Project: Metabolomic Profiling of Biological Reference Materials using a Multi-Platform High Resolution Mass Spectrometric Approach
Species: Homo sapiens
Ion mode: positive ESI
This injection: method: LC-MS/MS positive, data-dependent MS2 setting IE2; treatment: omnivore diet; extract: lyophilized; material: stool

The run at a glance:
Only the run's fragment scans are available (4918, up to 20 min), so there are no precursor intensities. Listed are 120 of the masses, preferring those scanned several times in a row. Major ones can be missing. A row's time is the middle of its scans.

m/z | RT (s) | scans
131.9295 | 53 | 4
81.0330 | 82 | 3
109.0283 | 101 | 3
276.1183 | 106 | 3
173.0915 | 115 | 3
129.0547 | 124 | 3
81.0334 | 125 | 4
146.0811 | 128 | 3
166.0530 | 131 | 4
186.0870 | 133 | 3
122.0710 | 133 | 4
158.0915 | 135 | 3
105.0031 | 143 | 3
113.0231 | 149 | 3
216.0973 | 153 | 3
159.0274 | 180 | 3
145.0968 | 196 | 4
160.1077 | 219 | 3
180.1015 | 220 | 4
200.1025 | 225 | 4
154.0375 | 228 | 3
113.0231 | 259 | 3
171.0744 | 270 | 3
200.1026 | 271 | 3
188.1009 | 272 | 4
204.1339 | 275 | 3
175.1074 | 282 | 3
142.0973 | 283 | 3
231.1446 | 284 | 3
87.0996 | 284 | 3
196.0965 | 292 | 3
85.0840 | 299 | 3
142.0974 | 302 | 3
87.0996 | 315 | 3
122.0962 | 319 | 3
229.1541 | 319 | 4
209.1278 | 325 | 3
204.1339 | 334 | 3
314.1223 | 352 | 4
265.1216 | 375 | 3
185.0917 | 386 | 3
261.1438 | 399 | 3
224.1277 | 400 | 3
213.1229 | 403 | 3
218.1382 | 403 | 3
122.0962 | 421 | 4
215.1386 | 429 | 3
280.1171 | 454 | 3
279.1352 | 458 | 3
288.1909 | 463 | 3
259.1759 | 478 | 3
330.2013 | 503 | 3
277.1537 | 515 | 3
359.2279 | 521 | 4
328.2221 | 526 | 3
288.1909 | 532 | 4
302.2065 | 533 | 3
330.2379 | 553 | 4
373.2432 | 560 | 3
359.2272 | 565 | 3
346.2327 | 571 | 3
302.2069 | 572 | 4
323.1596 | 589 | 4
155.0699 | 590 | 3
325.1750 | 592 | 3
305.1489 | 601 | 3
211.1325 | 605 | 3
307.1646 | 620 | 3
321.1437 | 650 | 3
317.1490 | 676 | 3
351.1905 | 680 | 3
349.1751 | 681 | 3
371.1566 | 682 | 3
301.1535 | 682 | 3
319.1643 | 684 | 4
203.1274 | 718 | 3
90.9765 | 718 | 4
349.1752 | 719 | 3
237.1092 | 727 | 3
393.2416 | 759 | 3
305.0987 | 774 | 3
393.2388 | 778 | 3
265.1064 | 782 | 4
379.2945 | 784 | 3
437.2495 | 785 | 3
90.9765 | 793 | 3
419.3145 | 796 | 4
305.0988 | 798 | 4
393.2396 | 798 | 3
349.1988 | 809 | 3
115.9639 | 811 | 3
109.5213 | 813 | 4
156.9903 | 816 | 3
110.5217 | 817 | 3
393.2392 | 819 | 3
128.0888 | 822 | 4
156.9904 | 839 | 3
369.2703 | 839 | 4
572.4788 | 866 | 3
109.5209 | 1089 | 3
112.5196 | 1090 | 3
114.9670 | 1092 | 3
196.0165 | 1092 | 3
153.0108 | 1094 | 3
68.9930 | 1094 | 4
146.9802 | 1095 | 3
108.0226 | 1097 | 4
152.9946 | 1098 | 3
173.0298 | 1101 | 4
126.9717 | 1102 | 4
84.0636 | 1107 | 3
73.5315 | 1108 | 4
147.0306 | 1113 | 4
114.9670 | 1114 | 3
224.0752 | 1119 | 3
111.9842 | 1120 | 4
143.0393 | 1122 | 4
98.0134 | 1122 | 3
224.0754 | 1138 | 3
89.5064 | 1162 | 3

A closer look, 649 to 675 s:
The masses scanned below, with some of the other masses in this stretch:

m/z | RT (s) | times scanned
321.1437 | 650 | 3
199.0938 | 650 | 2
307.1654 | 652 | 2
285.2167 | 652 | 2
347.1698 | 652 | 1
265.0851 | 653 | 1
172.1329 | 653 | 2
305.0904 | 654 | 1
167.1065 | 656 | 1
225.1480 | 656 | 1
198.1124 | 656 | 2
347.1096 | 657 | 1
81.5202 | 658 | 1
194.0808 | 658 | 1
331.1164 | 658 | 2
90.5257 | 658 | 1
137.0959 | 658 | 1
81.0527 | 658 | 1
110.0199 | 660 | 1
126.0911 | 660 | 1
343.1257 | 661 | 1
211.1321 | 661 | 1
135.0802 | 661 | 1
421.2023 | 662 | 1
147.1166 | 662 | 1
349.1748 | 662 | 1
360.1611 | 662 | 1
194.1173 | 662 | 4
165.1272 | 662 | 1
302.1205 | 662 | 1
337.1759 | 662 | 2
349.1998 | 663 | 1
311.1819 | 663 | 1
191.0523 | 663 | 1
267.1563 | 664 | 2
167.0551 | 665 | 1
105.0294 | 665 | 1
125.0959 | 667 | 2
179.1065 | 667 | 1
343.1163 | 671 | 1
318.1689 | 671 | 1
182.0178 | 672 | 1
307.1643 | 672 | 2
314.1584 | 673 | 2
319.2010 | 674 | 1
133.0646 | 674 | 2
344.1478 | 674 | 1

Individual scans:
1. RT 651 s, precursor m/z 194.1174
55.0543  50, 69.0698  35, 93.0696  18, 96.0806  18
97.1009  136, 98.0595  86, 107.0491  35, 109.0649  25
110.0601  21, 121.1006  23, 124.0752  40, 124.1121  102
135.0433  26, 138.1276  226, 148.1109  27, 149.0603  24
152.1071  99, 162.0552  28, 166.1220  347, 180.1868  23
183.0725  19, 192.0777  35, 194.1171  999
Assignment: Ion formula C11H16NO2+; adduct and structure open.
Peak assignments: 194.1171 = C11H16NO2+ (precursor); 166.1220 = C10H16NO+; 152.1071 = C9H14NO+; 149.0603 = C9H9O2+; 148.1109 = C10H14N+; 138.1276 = C9H16N+; 135.0433 = C8H7O2+; 124.1121 = C8H14N+; 124.0752 = C7H10NO+; 121.1006 = C9H13+; 110.0601 = C6H8NO+; 109.0649 = C7H9O+; 107.0491 = C7H7O+; 98.0595 = C5H8NO+; 97.1009 = C7H13+; 96.0806 = C6H10N+; 93.0696 = C7H9+; 69.0698 = C5H9+; 55.0543 = C4H7+

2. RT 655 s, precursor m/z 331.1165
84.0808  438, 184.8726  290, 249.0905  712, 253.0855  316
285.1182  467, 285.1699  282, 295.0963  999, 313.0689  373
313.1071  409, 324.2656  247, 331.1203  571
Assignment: Neutral losses: H2O to 313.1071, 2 H2O to 295.0963. Low-mass fragments fit 84.0808 C5H10N+. Commonly read as 84.0808 (lysine or pipecolate immonium), though other structures fit. Formula: undetermined. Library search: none.

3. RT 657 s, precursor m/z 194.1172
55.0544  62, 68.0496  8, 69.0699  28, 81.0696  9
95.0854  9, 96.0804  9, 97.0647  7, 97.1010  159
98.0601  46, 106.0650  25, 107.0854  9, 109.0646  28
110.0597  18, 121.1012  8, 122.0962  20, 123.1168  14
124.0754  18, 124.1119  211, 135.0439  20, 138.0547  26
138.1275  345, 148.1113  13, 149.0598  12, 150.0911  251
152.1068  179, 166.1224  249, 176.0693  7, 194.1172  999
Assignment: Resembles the [M+H-H2O]+ spectrum of a known compound (CC1(C)C2CCC1(C(=O)O)C(=O)C2, m/z 165.0910); the precursor differs by +CH3N. (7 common, 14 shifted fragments) Ion formula C11H16NO2+. Treat the relationship as a lead only.
Peak assignments: 194.1172 = C11H16NO2+ (precursor); 166.1224 = C10H16NO+; 152.1068 = C9H14NO+; 150.0911 = C9H12NO+; 148.1113 = C10H14N+; 138.1275 = C9H16N+; 138.0547 = C7H8NO2+; 124.1119 = C8H14N+; 124.0754 = C7H10NO+; 122.0962 = C8H12N+; 121.1012 = C9H13+; 110.0597 = C6H8NO+; 109.0646 = C7H9O+; 107.0854 = C8H11+; 98.0601 = C5H8NO+; 97.1010 = C7H13+; 97.0647 = C6H9O+; 96.0804 = C6H10N+; 95.0854 = C7H11+; 81.0696 = C6H9+; 69.0699 = C5H9+; 55.0544 = C4H7+

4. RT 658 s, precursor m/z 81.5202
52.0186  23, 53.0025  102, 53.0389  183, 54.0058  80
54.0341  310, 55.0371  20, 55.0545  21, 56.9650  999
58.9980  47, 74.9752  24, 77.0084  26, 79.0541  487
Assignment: Formula: undetermined. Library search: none.

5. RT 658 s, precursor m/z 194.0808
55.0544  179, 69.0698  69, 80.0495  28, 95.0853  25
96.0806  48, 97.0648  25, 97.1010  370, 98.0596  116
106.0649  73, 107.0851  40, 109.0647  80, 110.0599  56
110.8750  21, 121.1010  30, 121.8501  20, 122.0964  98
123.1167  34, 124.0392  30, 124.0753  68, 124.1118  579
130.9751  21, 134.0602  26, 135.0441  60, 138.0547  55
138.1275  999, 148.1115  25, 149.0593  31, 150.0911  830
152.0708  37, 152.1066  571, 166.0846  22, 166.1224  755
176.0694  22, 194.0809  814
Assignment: C10H12NO3+; most likely C10H11NO3 as [M+H]+. No structure assigned.

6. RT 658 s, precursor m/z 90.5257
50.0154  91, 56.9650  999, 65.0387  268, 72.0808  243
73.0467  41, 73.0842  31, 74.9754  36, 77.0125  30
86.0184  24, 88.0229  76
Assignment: Formula: undetermined. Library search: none.

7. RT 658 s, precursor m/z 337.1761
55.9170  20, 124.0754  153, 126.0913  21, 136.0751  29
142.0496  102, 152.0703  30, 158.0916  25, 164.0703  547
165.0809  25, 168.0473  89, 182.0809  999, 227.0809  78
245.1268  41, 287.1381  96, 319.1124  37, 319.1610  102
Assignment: Low-mass fragments fit 142.0496 C6H8NO3+, 124.0754 C7H10NO+. Formula candidates: C17H25N2O5+, score 0.08. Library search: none.

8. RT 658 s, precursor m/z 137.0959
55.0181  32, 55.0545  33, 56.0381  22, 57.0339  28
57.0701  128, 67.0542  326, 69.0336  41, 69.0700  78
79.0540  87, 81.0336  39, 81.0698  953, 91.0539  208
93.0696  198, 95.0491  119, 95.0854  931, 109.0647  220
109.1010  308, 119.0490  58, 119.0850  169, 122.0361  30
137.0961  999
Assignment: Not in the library, but it fragments like Myrtenal (CC1(C)C2CC=C(C=O)C1C2) offset by -14.0157 = -CH2. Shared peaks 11, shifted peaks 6. Formula C9H12O, [M+H]+. Probably one CH2 fewer (demethylated form or lower homolog); the site is not known. The link is tentative.
Peak assignments: 137.0961 = C9H13O+ (precursor); 119.0850 = C9H11+; 109.1010 = C8H13+; 109.0647 = C7H9O+; 95.0854 = C7H11+; 95.0491 = C6H7O+; 93.0696 = C7H9+; 91.0539 = C7H7+; 81.0698 = C6H9+; 81.0336 = C5H5O+; 79.0540 = C6H7+; 69.0700 = C5H9+; 69.0336 = C4H5O+; 67.0542 = C5H7+; 57.0701 = C4H9+; 57.0339 = C3H5O+; 55.0545 = C4H7+; 55.0181 = C3H3O+

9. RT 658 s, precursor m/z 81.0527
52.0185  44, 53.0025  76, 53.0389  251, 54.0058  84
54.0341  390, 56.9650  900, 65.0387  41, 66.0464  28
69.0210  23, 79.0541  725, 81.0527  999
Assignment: Formula: undetermined. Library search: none.

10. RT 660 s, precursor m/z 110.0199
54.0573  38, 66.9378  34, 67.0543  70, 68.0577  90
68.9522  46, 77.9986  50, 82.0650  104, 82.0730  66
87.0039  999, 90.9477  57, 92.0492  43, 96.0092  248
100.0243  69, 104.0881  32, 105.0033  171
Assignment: Reads as inorganic or metal-containing ion. A better scan would help confirm this.

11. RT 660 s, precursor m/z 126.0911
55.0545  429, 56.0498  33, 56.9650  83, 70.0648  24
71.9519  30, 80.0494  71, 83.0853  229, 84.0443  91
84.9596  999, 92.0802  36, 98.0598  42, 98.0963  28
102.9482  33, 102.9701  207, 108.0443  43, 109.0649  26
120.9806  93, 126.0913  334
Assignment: Ion formula C7H12NO+; adduct and structure open. Much of the strong signal is not assigned to this ion.

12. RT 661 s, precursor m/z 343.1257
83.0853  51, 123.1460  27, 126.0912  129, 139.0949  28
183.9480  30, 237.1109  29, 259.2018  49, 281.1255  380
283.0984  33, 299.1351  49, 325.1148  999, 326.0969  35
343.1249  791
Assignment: Ion formula probably C16H20N2NaO5+. Another ion of the same compound would help confirm this.
Peak assignments: 343.1249 = C16H20N2NaO5+ (precursor); 325.1148 = C16H18N2NaO4+; 281.1255 = C15H18N2NaO2+; 126.0912 = C7H12NO+; 83.0853 = C6H11+

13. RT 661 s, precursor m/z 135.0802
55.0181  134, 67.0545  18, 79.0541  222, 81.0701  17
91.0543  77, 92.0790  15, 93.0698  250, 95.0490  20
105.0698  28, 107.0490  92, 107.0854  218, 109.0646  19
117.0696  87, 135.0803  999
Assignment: Ion formula C9H11O+; adduct and structure open.
Peak assignments: 135.0803 = C9H11O+ (precursor); 117.0696 = C9H9+; 109.0646 = C7H9O+; 107.0854 = C8H11+; 107.0490 = C7H7O+; 105.0698 = C8H9+; 95.0490 = C6H7O+; 93.0698 = C7H9+; 91.0543 = C7H7+; 81.0701 = C6H9+; 79.0541 = C6H7+; 67.0545 = C5H7+; 55.0181 = C3H3O+

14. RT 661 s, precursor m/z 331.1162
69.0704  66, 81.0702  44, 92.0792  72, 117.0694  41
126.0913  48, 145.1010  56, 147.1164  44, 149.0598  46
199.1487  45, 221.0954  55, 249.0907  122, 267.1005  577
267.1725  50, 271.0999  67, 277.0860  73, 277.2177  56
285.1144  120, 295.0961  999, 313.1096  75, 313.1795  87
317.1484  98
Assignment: C18H19O6+; most likely C18H18O6 as [M+H]+. No structure assigned.
Candidates for C18H18O6 [M+H]+, with the chance of each: 24% O=C(O)CCc1ccc(O)c(-c2cc(CCC(=O)O)ccc2O)c1; 8% O=C(O)CCc1ccc(Oc2cc(CCC(=O)O)ccc2O)cc1; 68% none of these
Peak assignments: 295.0961 = C18H15O4+; 277.0860 = C18H13O3+; 267.1005 = C17H15O3+; 249.0907 = C17H13O2+; 221.0954 = C16H13O+; 199.1487 = C15H19+; 149.0598 = C9H9O2+; 147.1164 = C11H15+; 145.1010 = C11H13+; 117.0694 = C9H9+; 81.0702 = C6H9+; 69.0704 = C5H9+

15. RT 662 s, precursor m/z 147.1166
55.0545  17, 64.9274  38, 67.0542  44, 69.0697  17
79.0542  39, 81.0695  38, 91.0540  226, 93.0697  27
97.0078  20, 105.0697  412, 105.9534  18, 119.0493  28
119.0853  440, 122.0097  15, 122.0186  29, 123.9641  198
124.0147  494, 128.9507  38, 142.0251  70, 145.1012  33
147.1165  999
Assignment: Ion formula C11H15+; adduct and structure open. May be an in-source fragment.
Peak assignments: 147.1165 = C11H15+ (precursor); 119.0853 = C9H11+; 105.0697 = C8H9+; 93.0697 = C7H9+; 91.0540 = C7H7+; 81.0695 = C6H9+; 79.0542 = C6H7+; 67.0542 = C5H7+

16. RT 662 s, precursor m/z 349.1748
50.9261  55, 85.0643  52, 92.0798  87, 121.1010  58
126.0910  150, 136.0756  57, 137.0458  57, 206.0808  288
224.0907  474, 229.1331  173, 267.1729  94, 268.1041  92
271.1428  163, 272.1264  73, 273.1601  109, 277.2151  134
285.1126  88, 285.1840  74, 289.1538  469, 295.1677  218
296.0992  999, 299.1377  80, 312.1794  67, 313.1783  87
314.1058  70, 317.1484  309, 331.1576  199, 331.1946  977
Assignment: Ion formula probably C18H25N2O5+. Another ion of the same compound would help confirm this.

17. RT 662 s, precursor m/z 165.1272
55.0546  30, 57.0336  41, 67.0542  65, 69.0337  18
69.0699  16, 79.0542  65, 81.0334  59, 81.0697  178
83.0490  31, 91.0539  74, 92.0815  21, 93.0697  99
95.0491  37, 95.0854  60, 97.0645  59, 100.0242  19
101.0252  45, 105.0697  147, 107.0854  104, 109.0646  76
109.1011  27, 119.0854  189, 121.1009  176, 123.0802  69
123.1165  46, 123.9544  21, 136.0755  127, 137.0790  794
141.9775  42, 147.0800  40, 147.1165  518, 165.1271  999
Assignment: Ion formula C11H17O+; adduct and structure open.
Peak assignments: 165.1271 = C11H17O+ (precursor); 147.1165 = C11H15+; 123.1165 = C9H15+; 123.0802 = C8H11O+; 121.1009 = C9H13+; 119.0854 = C9H11+; 109.0646 = C7H9O+; 107.0854 = C8H11+; 105.0697 = C8H9+; 97.0645 = C6H9O+; 95.0854 = C7H11+; 95.0491 = C6H7O+; 93.0697 = C7H9+; 91.0539 = C7H7+; 81.0697 = C6H9+; 81.0334 = C5H5O+; 79.0542 = C6H7+; 67.0542 = C5H7+; 57.0336 = C3H5O+

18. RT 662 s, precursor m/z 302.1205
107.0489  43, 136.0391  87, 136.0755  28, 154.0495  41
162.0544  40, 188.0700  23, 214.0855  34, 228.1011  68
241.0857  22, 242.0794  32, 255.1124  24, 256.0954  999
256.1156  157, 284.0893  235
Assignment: Ion formula probably C16H17N2O4+. The selected precursor is its M+1 isotope peak.

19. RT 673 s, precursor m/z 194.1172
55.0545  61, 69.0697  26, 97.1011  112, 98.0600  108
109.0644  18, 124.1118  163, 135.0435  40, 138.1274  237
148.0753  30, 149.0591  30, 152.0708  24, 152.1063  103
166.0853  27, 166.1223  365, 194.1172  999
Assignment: Ion formula C11H16NO2+; adduct and structure open.
Peak assignments: 194.1172 = C11H16NO2+ (precursor); 166.1223 = C10H16NO+; 166.0853 = C9H12NO2+; 152.1063 = C9H14NO+; 152.0708 = C8H10NO2+; 149.0591 = C9H9O2+; 148.0753 = C9H10NO+; 138.1274 = C9H16N+; 135.0435 = C8H7O2+; 124.1118 = C8H14N+; 109.0644 = C7H9O+; 98.0600 = C5H8NO+; 97.1011 = C7H13+; 69.0697 = C5H9+; 55.0545 = C4H7+

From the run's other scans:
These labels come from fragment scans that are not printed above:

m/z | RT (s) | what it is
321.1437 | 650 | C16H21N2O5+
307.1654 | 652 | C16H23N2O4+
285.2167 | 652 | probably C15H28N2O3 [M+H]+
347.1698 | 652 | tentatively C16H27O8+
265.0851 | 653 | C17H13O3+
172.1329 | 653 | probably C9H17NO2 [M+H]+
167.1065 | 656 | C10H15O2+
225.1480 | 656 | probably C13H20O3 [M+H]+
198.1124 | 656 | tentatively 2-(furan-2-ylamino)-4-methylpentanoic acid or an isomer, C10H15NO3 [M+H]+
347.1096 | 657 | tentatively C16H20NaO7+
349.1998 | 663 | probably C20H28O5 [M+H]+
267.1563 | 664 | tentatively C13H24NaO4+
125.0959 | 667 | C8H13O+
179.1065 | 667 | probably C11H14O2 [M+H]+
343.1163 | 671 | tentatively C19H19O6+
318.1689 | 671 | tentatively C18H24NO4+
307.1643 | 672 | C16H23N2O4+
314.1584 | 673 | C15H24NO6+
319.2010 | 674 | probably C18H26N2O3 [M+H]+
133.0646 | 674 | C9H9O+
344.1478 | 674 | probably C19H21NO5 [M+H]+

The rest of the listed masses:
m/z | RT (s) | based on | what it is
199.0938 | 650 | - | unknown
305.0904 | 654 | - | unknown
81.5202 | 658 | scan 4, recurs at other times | unknown (perhaps background, or a peak's tail)
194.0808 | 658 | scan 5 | probably C10H11NO3 [M+H]+
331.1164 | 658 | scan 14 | probably C18H18O6 [M+H]+
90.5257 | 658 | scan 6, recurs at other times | unknown (perhaps background, or a peak's tail)
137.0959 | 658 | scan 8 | probably C9H12O [M+H]+
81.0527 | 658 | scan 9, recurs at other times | unknown (perhaps background, or a peak's tail)
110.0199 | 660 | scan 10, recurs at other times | probably an inorganic or metal-containing ion (perhaps background, or a peak's tail)
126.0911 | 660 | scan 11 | probably C7H12NO+ (the spectrum may be mixed)
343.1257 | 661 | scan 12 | tentatively C16H20N2NaO5+
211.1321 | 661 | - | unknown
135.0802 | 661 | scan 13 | C9H11O+
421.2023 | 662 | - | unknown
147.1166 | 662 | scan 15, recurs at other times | C11H15+ (perhaps background, or a peak's tail)
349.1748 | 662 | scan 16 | tentatively C18H25N2O5+
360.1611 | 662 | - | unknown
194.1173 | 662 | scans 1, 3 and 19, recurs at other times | C11H16NO2+ (perhaps background, or a peak's tail)
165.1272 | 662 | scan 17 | C11H17O+
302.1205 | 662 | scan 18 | perhaps an isotope peak of C16H17N2O4+
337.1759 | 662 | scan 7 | unknown
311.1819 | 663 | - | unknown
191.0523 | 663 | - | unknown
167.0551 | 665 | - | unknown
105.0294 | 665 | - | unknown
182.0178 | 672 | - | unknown